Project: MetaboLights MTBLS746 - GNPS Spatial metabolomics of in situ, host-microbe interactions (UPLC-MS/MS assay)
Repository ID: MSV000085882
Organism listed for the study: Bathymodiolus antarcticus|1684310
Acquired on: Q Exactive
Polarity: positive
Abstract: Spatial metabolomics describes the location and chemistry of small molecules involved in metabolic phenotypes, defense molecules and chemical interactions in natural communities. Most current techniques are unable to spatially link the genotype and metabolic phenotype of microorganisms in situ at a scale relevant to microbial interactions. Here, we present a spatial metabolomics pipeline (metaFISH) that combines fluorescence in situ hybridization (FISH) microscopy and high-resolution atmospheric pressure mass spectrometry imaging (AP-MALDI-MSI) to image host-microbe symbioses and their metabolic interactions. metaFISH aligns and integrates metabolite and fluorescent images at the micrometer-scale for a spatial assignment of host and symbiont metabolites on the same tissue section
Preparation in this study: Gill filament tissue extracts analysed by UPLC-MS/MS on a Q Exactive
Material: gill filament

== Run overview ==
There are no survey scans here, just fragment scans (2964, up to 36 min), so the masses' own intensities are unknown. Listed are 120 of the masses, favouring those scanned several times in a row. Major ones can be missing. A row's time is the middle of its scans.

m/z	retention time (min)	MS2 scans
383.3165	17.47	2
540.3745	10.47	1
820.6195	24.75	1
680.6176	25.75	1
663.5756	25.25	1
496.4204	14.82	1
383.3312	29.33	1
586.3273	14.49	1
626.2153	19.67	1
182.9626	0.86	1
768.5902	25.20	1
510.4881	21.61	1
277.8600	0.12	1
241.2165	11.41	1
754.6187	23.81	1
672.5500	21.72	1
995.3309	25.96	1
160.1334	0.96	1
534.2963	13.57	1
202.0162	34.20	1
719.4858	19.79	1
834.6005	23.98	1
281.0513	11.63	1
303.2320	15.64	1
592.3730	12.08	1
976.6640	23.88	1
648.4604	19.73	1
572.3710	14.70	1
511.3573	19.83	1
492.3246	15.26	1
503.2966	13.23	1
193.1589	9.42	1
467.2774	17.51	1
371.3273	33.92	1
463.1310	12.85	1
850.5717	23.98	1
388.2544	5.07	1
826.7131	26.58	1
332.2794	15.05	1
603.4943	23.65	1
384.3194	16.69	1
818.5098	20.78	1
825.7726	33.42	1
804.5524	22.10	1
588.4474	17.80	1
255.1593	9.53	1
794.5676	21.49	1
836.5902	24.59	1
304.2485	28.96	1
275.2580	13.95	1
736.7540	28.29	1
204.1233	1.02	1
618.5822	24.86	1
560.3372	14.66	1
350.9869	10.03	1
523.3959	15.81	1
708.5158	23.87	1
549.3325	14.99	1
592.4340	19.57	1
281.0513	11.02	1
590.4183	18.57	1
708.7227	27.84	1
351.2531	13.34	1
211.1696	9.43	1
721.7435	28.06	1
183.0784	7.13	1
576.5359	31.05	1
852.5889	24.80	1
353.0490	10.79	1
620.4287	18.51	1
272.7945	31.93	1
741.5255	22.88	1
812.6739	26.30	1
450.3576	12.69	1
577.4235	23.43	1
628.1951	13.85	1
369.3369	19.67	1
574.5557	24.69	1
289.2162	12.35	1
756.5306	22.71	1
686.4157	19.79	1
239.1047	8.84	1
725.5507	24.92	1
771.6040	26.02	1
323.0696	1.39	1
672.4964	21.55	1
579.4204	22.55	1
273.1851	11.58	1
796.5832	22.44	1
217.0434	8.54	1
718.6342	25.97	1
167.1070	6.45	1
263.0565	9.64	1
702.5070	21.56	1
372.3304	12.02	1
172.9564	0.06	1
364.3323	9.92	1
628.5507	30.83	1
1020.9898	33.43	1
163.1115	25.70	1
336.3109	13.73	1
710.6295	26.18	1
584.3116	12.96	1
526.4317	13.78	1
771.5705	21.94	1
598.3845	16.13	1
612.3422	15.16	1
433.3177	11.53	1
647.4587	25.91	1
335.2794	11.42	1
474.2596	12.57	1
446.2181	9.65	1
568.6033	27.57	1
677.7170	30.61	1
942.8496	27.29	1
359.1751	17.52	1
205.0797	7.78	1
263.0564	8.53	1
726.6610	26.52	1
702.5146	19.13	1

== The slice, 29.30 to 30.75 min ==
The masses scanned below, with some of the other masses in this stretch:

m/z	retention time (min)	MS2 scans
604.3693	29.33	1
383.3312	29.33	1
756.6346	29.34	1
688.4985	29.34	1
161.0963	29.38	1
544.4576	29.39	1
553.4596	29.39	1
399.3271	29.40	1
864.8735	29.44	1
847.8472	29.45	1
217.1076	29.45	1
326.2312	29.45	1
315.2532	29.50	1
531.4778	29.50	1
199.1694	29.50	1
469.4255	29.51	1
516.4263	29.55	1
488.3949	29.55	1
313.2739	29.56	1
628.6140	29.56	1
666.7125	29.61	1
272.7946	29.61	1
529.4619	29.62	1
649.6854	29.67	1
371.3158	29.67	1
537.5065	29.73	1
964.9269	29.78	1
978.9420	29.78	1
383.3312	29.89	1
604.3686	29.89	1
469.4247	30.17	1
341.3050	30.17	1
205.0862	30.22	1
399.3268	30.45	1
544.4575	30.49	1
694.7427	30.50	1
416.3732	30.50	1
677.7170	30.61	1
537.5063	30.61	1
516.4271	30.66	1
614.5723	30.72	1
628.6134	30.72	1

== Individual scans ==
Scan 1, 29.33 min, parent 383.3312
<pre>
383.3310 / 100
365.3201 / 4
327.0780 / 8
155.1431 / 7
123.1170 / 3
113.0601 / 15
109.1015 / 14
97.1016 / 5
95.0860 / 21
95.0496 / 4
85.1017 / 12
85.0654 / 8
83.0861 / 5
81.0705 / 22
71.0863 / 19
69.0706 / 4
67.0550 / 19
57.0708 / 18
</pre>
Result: Best ion formula, uncertain: C27H43O+.
Peak assignments:
- 57.0708: C4H9+
- 67.0550: C5H7+
- 69.0706: C5H9+
- 71.0863: C5H11+
- 81.0705: C6H9+
- 83.0861: C6H11+
- 85.0654: C5H9O+
- 85.1017: C6H13+
- 95.0496: C6H7O+
- 95.0860: C7H11+
- 97.1016: C7H13+
- 109.1015: C8H13+
- 123.1170: C9H15+
- 155.1431: C10H19O+
- 383.3310: C27H43O+ (precursor)

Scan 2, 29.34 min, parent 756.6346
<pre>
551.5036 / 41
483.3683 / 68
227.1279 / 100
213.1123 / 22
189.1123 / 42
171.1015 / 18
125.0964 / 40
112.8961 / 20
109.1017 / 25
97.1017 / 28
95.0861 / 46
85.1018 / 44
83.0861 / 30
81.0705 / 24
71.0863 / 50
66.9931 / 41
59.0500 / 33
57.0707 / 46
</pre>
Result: Likely formula C44H82O8 ([M+NH4]+, ion C44H86NO8+). Class: Glycerolipids.
Ranked candidates for C44H82O8 [M+NH4]+:
- CCCCCCCCCCCCCCCC(=O)OCC(COC(=O)CCCCCCCCCCCCCCC)OC(=O)CC(C)CCC(C)C(=O)O 0.05
- none of these 0.95
Peak assignments:
- 57.0707: C4H9+
- 59.0500: C3H7O+
- 71.0863: C5H11+
- 81.0705: C6H9+
- 83.0861: C6H11+
- 85.1018: C6H13+
- 95.0861: C7H11+
- 97.1017: C7H13+
- 109.1017: C8H13+
- 125.0964: C8H13O+
- 171.1015: C9H15O3+
- 189.1123: C9H17O4+
- 213.1123: C11H17O4+
- 227.1279: C12H19O4+
- 483.3683: C28H51O6+
- 551.5036: C35H67O4+

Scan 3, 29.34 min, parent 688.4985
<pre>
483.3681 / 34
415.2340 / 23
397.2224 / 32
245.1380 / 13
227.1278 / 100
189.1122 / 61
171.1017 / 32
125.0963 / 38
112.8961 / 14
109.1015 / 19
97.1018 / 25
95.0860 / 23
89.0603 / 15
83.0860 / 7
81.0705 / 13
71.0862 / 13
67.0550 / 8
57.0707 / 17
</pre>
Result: Best ion formula, uncertain: C37H70NO10+.
Peak assignments:
- 57.0707: C4H9+
- 67.0550: C5H7+
- 71.0862: C5H11+
- 81.0705: C6H9+
- 83.0860: C6H11+
- 95.0860: C7H11+
- 97.1018: C7H13+
- 109.1015: C8H13+
- 125.0963: C8H13O+
- 171.1017: C9H15O3+
- 189.1122: C9H17O4+
- 227.1278: C12H19O4+
- 415.2340: C21H35O8+

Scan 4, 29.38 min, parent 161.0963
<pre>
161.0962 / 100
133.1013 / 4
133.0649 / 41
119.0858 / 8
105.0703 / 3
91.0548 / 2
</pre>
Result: Composition C11H13O+; not identified further.
Peak assignments:
- 91.0548: C7H7+
- 105.0703: C8H9+
- 119.0858: C9H11+
- 133.0649: C9H9O+
- 133.1013: C10H13+
- 161.0962: C11H13O+ (precursor)

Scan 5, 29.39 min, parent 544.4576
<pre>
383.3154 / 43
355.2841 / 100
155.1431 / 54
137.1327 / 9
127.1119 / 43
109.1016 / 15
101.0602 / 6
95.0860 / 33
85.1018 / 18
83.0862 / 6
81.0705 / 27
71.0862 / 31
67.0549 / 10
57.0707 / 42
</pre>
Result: Composition C31H62NO6+; not identified further. Class: Glycerolipids.
Peak assignments:
- 57.0707: C4H9+
- 67.0549: C5H7+
- 71.0862: C5H11+
- 81.0705: C6H9+
- 83.0862: C6H11+
- 85.1018: C6H13+
- 95.0860: C7H11+
- 101.0602: C5H9O2+
- 109.1016: C8H13+
- 127.1119: C8H15O+
- 137.1327: C10H17+
- 155.1431: C10H19O+

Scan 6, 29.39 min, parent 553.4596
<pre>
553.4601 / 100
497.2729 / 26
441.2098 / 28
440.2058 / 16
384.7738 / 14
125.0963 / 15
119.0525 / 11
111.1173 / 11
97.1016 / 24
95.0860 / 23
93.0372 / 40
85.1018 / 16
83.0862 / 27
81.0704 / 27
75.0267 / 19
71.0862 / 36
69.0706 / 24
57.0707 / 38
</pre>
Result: Small ions: 125.0963 C8H13O+, 111.1173 C8H15+, 97.1016 C7H13+, 95.0860 C7H11+, 85.1018 C6H13+, 83.0862 C6H11+, 81.0704 C6H9+, 71.0862 C5H11+, 69.0706 C5H9+. No confident formula. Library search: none.

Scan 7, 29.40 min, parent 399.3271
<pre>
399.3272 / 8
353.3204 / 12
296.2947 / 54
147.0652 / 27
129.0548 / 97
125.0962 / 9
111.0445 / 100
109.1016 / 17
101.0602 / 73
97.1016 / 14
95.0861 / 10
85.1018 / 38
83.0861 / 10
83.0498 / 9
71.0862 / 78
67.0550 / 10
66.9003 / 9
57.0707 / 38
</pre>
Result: Small ions: 129.0548 C6H9O3+, 125.0962 C8H13O+, 111.0445 C6H7O2+, 109.1016 C8H13+, 101.0602 C5H9O2+, 97.1016 C7H13+, 95.0861 C7H11+, 85.1018 C6H13+, 83.0861 C6H11+, 83.0498 C5H7O+, 71.0862 C5H11+, 67.0550 C5H7+. No confident formula. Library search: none.

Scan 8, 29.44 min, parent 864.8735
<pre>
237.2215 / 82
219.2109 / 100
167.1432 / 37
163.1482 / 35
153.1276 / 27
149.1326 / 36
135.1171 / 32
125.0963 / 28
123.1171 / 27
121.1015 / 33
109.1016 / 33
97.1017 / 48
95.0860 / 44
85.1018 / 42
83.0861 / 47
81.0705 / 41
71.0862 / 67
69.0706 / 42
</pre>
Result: Small ions: 163.1482 C12H19+, 153.1276 C10H17O+, 149.1326 C11H17+, 135.1171 C10H15+, 125.0963 C8H13O+, 123.1171 C9H15+, 121.1015 C9H13+, 109.1016 C8H13+, 97.1017 C7H13+, 95.0860 C7H11+, 85.1018 C6H13+, 83.0861 C6H11+, 81.0705 C6H9+, 71.0862 C5H11+, 69.0706 C5H9+. No confident formula. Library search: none.

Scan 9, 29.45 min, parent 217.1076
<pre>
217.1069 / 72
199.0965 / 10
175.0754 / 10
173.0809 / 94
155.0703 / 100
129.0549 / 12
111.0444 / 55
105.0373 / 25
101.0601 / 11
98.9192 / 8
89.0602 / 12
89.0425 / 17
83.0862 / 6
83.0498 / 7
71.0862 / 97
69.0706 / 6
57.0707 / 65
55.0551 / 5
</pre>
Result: Tentatively Lactone G (AA-DEG), O=C1CCCCC(=O)OCCOCCO1 (C10H16O5, [M+H]+). This scan alone may not settle the call.
Ranked candidates for C10H16O5 [M+H]+:
- Lactone G (AA-DEG), O=C1CCCCC(=O)OCCOCCO1 0.54
- none of these 0.46
Peak assignments:
- 55.0551: C4H7+
- 57.0707: C4H9+
- 69.0706: C5H9+
- 71.0862: C5H11+
- 83.0498: C5H7O+
- 83.0862: C6H11+
- 89.0602: C4H9O2+
- 101.0601: C5H9O2+
- 111.0444: C6H7O2+
- 129.0549: C6H9O3+
- 155.0703: C8H11O3+
- 173.0809: C8H13O4+
- 199.0965: C10H15O4+
- 217.1069: C10H17O5+ (precursor)

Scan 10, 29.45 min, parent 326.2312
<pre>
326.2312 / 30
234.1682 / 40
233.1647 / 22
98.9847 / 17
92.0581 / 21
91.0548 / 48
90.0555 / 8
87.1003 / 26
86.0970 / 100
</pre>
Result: Small ions: 91.0548 C7H7+, 90.0555 C3H8NO2+, 86.0970 C5H12N+. Commonly read as 91.0548 (benzyl or tropylium), 86.0970 (leucine or isoleucine immonium), though other structures fit. No confident formula. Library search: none.

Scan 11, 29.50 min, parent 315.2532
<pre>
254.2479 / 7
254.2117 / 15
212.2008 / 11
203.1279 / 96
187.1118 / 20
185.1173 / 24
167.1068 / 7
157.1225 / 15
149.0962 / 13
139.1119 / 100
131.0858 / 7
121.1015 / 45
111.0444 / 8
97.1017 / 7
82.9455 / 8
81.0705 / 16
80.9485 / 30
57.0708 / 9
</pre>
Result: Likely formula C18H34O4 ([M+H]+, ion C18H35O4+). Class: Fatty Acyls.
Ranked candidates for C18H34O4 [M+H]+:
- Dibutyl sebacate, CCCCOC(=O)CCCCCCCCC(=O)OCCCC 0.27
- bis(2-methylpropyl) decanedioate, CC(C)COC(=O)CCCCCCCCC(=O)OCC(C)C 0.06
- 1-O-butyl 10-O-(2-methylpropyl) decanedioate, CCCCOC(=O)CCCCCCCCC(=O)OCC(C)C 0.03
- none of these 0.64
Peak assignments:
- 57.0708: C4H9+
- 81.0705: C6H9+
- 97.1017: C7H13+
- 111.0444: C6H7O2+
- 121.1015: C9H13+
- 131.0858: C10H11+
- 139.1119: C9H15O+
- 149.0962: C10H13O+
- 157.1225: C9H17O2+
- 167.1068: C10H15O2+
- 185.1173: C10H17O3+
- 203.1279: C10H19O4+

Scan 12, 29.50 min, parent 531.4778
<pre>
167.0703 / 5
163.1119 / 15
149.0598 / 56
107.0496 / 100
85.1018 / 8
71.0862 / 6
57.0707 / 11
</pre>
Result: Likely Irganox 1076, CCCCCCCCCCCCCCCCCCOC(=O)CCc1cc(C(C)(C)C)c(O)c(C(C)(C)C)c1 or a close isomer (C35H62O3, [M+H]+). Class: Fatty Acyls.
Peak assignments:
- 57.0707: C4H9+
- 71.0862: C5H11+
- 85.1018: C6H13+
- 107.0496: C7H7O+
- 149.0598: C9H9O2+
- 163.1119: C11H15O+
- 167.0703: C9H11O3+

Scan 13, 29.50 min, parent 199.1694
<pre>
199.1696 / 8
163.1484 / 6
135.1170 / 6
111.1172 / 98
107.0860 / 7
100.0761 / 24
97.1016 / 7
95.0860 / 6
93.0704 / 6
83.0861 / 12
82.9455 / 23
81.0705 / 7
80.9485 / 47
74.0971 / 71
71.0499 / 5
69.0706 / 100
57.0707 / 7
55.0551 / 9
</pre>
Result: Composition C12H23O2+; not identified further.
Ranked candidates:
- CC(C)C(=O)OCC(C)(C)C(O)C(C)C as [M+H-H2O]+ 0.12
- [(E)-6-methylhept-4-enyl] 2-methylpropanoate, CC(C)C=CCCCOC(=O)C(C)C as [M+H]+ 0.03
- none of these 0.85
Peak assignments:
- 55.0551: C4H7+
- 57.0707: C4H9+
- 69.0706: C5H9+
- 71.0499: C4H7O+
- 81.0705: C6H9+
- 83.0861: C6H11+
- 93.0704: C7H9+
- 95.0860: C7H11+
- 97.1016: C7H13+
- 107.0860: C8H11+
- 111.1172: C8H15+
- 135.1170: C10H15+
- 163.1484: C12H19+
- 199.1696: C12H23O2+ (precursor)

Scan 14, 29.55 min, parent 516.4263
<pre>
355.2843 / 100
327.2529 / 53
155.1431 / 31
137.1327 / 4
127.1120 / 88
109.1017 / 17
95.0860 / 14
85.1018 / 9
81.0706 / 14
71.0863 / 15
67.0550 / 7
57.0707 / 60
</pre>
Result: Composition C29H58NO6+; not identified further. Class: Glycerolipids.
Peak assignments:
- 57.0707: C4H9+
- 67.0550: C5H7+
- 71.0863: C5H11+
- 81.0706: C6H9+
- 85.1018: C6H13+
- 95.0860: C7H11+
- 109.1017: C8H13+
- 127.1120: C8H15O+
- 137.1327: C10H17+
- 155.1431: C10H19O+

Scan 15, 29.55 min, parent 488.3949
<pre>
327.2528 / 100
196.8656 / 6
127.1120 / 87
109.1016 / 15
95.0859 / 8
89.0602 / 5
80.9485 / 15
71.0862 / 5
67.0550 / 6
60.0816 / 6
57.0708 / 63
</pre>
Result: Best ion formula, uncertain: C27H54NO6+.
Peak assignments:
- 57.0708: C4H9+
- 67.0550: C5H7+
- 71.0862: C5H11+
- 95.0859: C7H11+
- 109.1016: C8H13+
- 127.1120: C8H15O+

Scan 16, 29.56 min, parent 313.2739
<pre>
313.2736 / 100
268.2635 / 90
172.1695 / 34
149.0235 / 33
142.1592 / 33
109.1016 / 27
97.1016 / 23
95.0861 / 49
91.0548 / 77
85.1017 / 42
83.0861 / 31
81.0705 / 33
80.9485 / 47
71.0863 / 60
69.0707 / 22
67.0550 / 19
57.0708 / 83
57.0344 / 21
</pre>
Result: Composition C19H37O3+; not identified further.
Peak assignments:
- 57.0344: C3H5O+
- 57.0708: C4H9+
- 67.0550: C5H7+
- 69.0707: C5H9+
- 71.0863: C5H11+
- 81.0705: C6H9+
- 83.0861: C6H11+
- 85.1017: C6H13+
- 91.0548: C7H7+
- 95.0861: C7H11+
- 97.1016: C7H13+
- 109.1016: C8H13+
- 313.2736: C19H37O3+ (precursor)

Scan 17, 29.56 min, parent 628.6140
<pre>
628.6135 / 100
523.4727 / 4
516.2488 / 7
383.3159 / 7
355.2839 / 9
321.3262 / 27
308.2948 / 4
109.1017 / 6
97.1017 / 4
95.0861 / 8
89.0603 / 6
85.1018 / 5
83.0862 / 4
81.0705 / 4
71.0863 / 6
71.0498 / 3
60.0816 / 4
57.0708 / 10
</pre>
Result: Small ions: 109.1017 C8H13+, 97.1017 C7H13+, 95.0861 C7H11+, 89.0603 C4H9O2+, 85.1018 C6H13+, 83.0862 C6H11+, 81.0705 C6H9+, 71.0863 C5H11+, 71.0498 C4H7O+. Commonly read as 89.0603 (polyethylene glycol unit), though other structures fit. No confident formula. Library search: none.

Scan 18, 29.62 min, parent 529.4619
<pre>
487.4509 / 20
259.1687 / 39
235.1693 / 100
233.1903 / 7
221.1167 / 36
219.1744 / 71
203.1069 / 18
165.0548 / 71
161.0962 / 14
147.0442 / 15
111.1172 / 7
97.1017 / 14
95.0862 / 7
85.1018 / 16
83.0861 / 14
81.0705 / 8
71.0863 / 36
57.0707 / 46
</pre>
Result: Best ion formula, uncertain: C35H61O3+.
Peak assignments:
- 57.0707: C4H9+
- 71.0863: C5H11+
- 81.0705: C6H9+
- 83.0861: C6H11+
- 85.1018: C6H13+
- 95.0862: C7H11+
- 97.1017: C7H13+
- 111.1172: C8H15+
- 147.0442: C9H7O2+
- 161.0962: C11H13O+
- 165.0548: C9H9O3+
- 203.1069: C13H15O2+
- 219.1744: C15H23O+
- 233.1903: C16H25O+
- 235.1693: C15H23O2+

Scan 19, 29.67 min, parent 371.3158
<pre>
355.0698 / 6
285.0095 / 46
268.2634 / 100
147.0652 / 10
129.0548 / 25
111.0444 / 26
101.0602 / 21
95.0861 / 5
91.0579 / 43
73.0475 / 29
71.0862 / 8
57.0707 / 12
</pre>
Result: Likely formula C22H42O4 ([M+H]+, ion C22H43O4+).

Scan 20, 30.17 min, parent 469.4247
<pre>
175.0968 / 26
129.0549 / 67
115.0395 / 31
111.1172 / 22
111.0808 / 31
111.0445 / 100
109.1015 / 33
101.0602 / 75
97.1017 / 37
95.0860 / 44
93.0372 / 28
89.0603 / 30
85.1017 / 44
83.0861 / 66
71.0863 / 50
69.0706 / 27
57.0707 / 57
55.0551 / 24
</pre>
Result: Likely formula C29H56O4 ([M+H]+, ion C29H57O4+). Class: Fatty Acyls.
Ranked candidates for C29H56O4 [M+H]+:
- 6-oxo-6-tricosoxyhexanoic acid, CCCCCCCCCCCCCCCCCCCCCCCOC(=O)CCCCC(=O)O 0.10
- none of these 0.90
Peak assignments:
- 55.0551: C4H7+
- 57.0707: C4H9+
- 69.0706: C5H9+
- 71.0863: C5H11+
- 83.0861: C6H11+
- 85.1017: C6H13+
- 95.0860: C7H11+
- 97.1017: C7H13+
- 101.0602: C5H9O2+
- 109.1015: C8H13+
- 111.0445: C6H7O2+
- 111.0808: C7H11O+
- 111.1172: C8H15+
- 115.0395: C5H7O3+
- 129.0549: C6H9O3+
- 175.0968: C8H15O4+

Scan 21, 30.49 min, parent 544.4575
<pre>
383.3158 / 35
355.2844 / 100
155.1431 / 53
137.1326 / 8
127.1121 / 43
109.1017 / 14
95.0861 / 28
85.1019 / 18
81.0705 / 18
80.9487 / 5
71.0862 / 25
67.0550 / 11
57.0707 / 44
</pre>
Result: Likely formula C31H58O6 ([M+NH4]+, ion C31H62NO6+). Class: Glycerolipids.
Peak assignments:
- 57.0707: C4H9+
- 67.0550: C5H7+
- 71.0862: C5H11+
- 81.0705: C6H9+
- 85.1019: C6H13+
- 95.0861: C7H11+
- 109.1017: C8H13+
- 127.1121: C8H15O+
- 137.1326: C10H17+
- 155.1431: C10H19O+
- 355.2844: C21H39O4+
- 383.3158: C23H43O4+

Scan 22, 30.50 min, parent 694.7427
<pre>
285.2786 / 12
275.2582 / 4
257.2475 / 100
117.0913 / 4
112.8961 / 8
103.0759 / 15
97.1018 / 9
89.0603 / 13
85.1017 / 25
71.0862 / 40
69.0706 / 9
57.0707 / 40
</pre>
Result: Likely formula C46H92O2 ([M+NH4]+, ion C46H96NO2+). Class: Fatty Acyls.
Ranked candidates for C46H92O2 [M+NH4]+:
- CCCCCCCCCCCCCCCC(=O)OCC(CCCCCCCCCCCCCC)CCCCCCCCCCCCCC (in silico) 0.07
- Triacontyl palmitate, CCCCCCCCCCCCCCCCCCCCCCCCCCCCCCOC(=O)CCCCCCCCCCCCCCC 0.07
- none of these 0.86
Peak assignments:
- 57.0707: C4H9+
- 69.0706: C5H9+
- 71.0862: C5H11+
- 85.1017: C6H13+
- 97.1018: C7H13+
- 103.0759: C5H11O2+
- 117.0913: C6H13O2+
- 257.2475: C16H33O2+

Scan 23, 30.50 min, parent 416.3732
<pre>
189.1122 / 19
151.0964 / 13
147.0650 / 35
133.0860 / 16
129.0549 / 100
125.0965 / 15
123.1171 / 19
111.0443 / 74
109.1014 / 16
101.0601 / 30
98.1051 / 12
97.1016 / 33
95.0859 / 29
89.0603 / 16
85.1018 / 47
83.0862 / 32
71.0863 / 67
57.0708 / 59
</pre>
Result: Likely formula C24H46O4 ([M+NH4]+, ion C24H50NO4+). Class: Fatty Acyls.
Ranked candidates for C24H46O4 [M+NH4]+:
- bis(7-methyloctyl) hexanedioate, CC(C)CCCCCCOC(=O)CCCCC(=O)OCCCCCCC(C)C 0.06
- 6-(2,15-dimethylhexadecan-8-yloxy)-6-oxohexanoic acid, CC(C)CCCCCCC(CCCCCC(C)C)OC(=O)CCCCC(=O)O 0.05
- none of these 0.89
Peak assignments:
- 57.0708: C4H9+
- 71.0863: C5H11+
- 83.0862: C6H11+
- 85.1018: C6H13+
- 95.0859: C7H11+
- 97.1016: C7H13+
- 101.0601: C5H9O2+
- 109.1014: C8H13+
- 111.0443: C6H7O2+
- 123.1171: C9H15+
- 125.0965: C8H13O+
- 129.0549: C6H9O3+
- 147.0650: C6H11O4+
- 151.0964: C6H15O4+
- 189.1122: C9H17O4+

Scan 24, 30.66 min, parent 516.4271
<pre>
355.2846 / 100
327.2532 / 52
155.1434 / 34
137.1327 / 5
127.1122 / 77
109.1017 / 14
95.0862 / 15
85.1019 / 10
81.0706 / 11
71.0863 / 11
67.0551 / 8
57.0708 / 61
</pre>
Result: Likely formula C29H54O6 ([M+NH4]+, ion C29H58NO6+). Class: Glycerolipids.
Peak assignments:
- 57.0708: C4H9+
- 67.0551: C5H7+
- 71.0863: C5H11+
- 81.0706: C6H9+
- 85.1019: C6H13+
- 95.0862: C7H11+
- 109.1017: C8H13+
- 127.1122: C8H15O+
- 137.1327: C10H17+
- 155.1434: C10H19O+
- 327.2532: C19H35O4+
- 355.2846: C21H39O4+

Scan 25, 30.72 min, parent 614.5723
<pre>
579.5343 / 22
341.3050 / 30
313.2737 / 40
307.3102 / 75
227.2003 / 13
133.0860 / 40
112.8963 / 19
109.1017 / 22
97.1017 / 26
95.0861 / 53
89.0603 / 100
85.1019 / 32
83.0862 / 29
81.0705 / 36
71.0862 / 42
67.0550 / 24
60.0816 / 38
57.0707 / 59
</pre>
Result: Composition C37H76NO5+; not identified further. Class: Glycerolipids.
Peak assignments:
- 57.0707: C4H9+
- 67.0550: C5H7+
- 71.0862: C5H11+
- 81.0705: C6H9+
- 83.0862: C6H11+
- 85.1019: C6H13+
- 95.0861: C7H11+
- 97.1017: C7H13+
- 109.1017: C8H13+

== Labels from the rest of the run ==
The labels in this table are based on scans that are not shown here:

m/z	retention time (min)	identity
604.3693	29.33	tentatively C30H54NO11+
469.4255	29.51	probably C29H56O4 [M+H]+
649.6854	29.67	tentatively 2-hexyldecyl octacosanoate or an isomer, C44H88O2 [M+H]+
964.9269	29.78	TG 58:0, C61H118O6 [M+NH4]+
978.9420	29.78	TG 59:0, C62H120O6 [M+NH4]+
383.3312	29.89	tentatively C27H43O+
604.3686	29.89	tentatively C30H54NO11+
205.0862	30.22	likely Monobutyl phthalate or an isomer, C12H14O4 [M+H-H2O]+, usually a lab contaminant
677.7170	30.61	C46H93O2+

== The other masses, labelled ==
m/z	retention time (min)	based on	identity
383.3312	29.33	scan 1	tentatively C27H43O+
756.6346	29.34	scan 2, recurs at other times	probably C44H82O8 [M+NH4]+ (perhaps background, or a peak's tail)
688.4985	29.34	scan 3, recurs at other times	tentatively C37H70NO10+ (perhaps background, or a peak's tail)
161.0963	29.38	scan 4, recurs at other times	C11H13O+ (perhaps background, or a peak's tail)
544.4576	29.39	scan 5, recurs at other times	C31H62NO6+ (perhaps background, or a peak's tail)
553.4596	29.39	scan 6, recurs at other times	not assigned (perhaps background, or a peak's tail)
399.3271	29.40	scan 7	not assigned
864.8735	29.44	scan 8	not assigned
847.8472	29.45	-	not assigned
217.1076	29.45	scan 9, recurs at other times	tentatively Lactone G (AA-DEG), C10H16O5 [M+H]+, usually a lab contaminant (perhaps background, or a peak's tail)
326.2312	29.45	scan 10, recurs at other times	not assigned (perhaps background, or a peak's tail)
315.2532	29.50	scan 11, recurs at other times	probably C18H34O4 [M+H]+ (perhaps background, or a peak's tail)
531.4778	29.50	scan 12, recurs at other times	likely Irganox 1076 or an isomer, C35H62O3 [M+H]+, usually a lab contaminant (perhaps background, or a peak's tail)
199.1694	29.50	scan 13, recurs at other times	C12H23O2+ (perhaps background, or a peak's tail)
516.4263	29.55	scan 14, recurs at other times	C29H58NO6+ (perhaps background, or a peak's tail)
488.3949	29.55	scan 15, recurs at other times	tentatively C27H54NO6+ (perhaps background, or a peak's tail)
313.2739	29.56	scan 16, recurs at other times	C19H37O3+ (perhaps background, or a peak's tail)
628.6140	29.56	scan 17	not assigned
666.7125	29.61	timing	probably [M+NH4]+ of the molecule that gives 649.6854 (tentatively 2-hexyldecyl octacosanoate or an isomer)
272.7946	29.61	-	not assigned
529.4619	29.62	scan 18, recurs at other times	tentatively C35H61O3+ (perhaps background, or a peak's tail)
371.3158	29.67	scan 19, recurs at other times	probably C22H42O4 [M+H]+ (perhaps background, or a peak's tail)
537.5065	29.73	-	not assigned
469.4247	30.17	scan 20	probably C29H56O4 [M+H]+
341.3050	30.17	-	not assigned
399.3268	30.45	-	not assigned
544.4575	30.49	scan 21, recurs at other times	probably C31H58O6 [M+NH4]+ (perhaps background, or a peak's tail)
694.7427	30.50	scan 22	probably C46H92O2 [M+NH4]+
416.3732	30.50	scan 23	probably C24H46O4 [M+NH4]+
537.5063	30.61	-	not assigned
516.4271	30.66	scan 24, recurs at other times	probably C29H54O6 [M+NH4]+ (perhaps background, or a peak's tail)
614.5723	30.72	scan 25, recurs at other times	C37H76NO5+ (perhaps background, or a peak's tail)
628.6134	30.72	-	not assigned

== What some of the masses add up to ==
- At 29.67 min, 2 masses probably come from one molecule, tentatively 2-hexyldecyl octacosanoate or an isomer (C44H88O2): 649.6854 [M+H]+ and 666.7125 [M+NH4]+.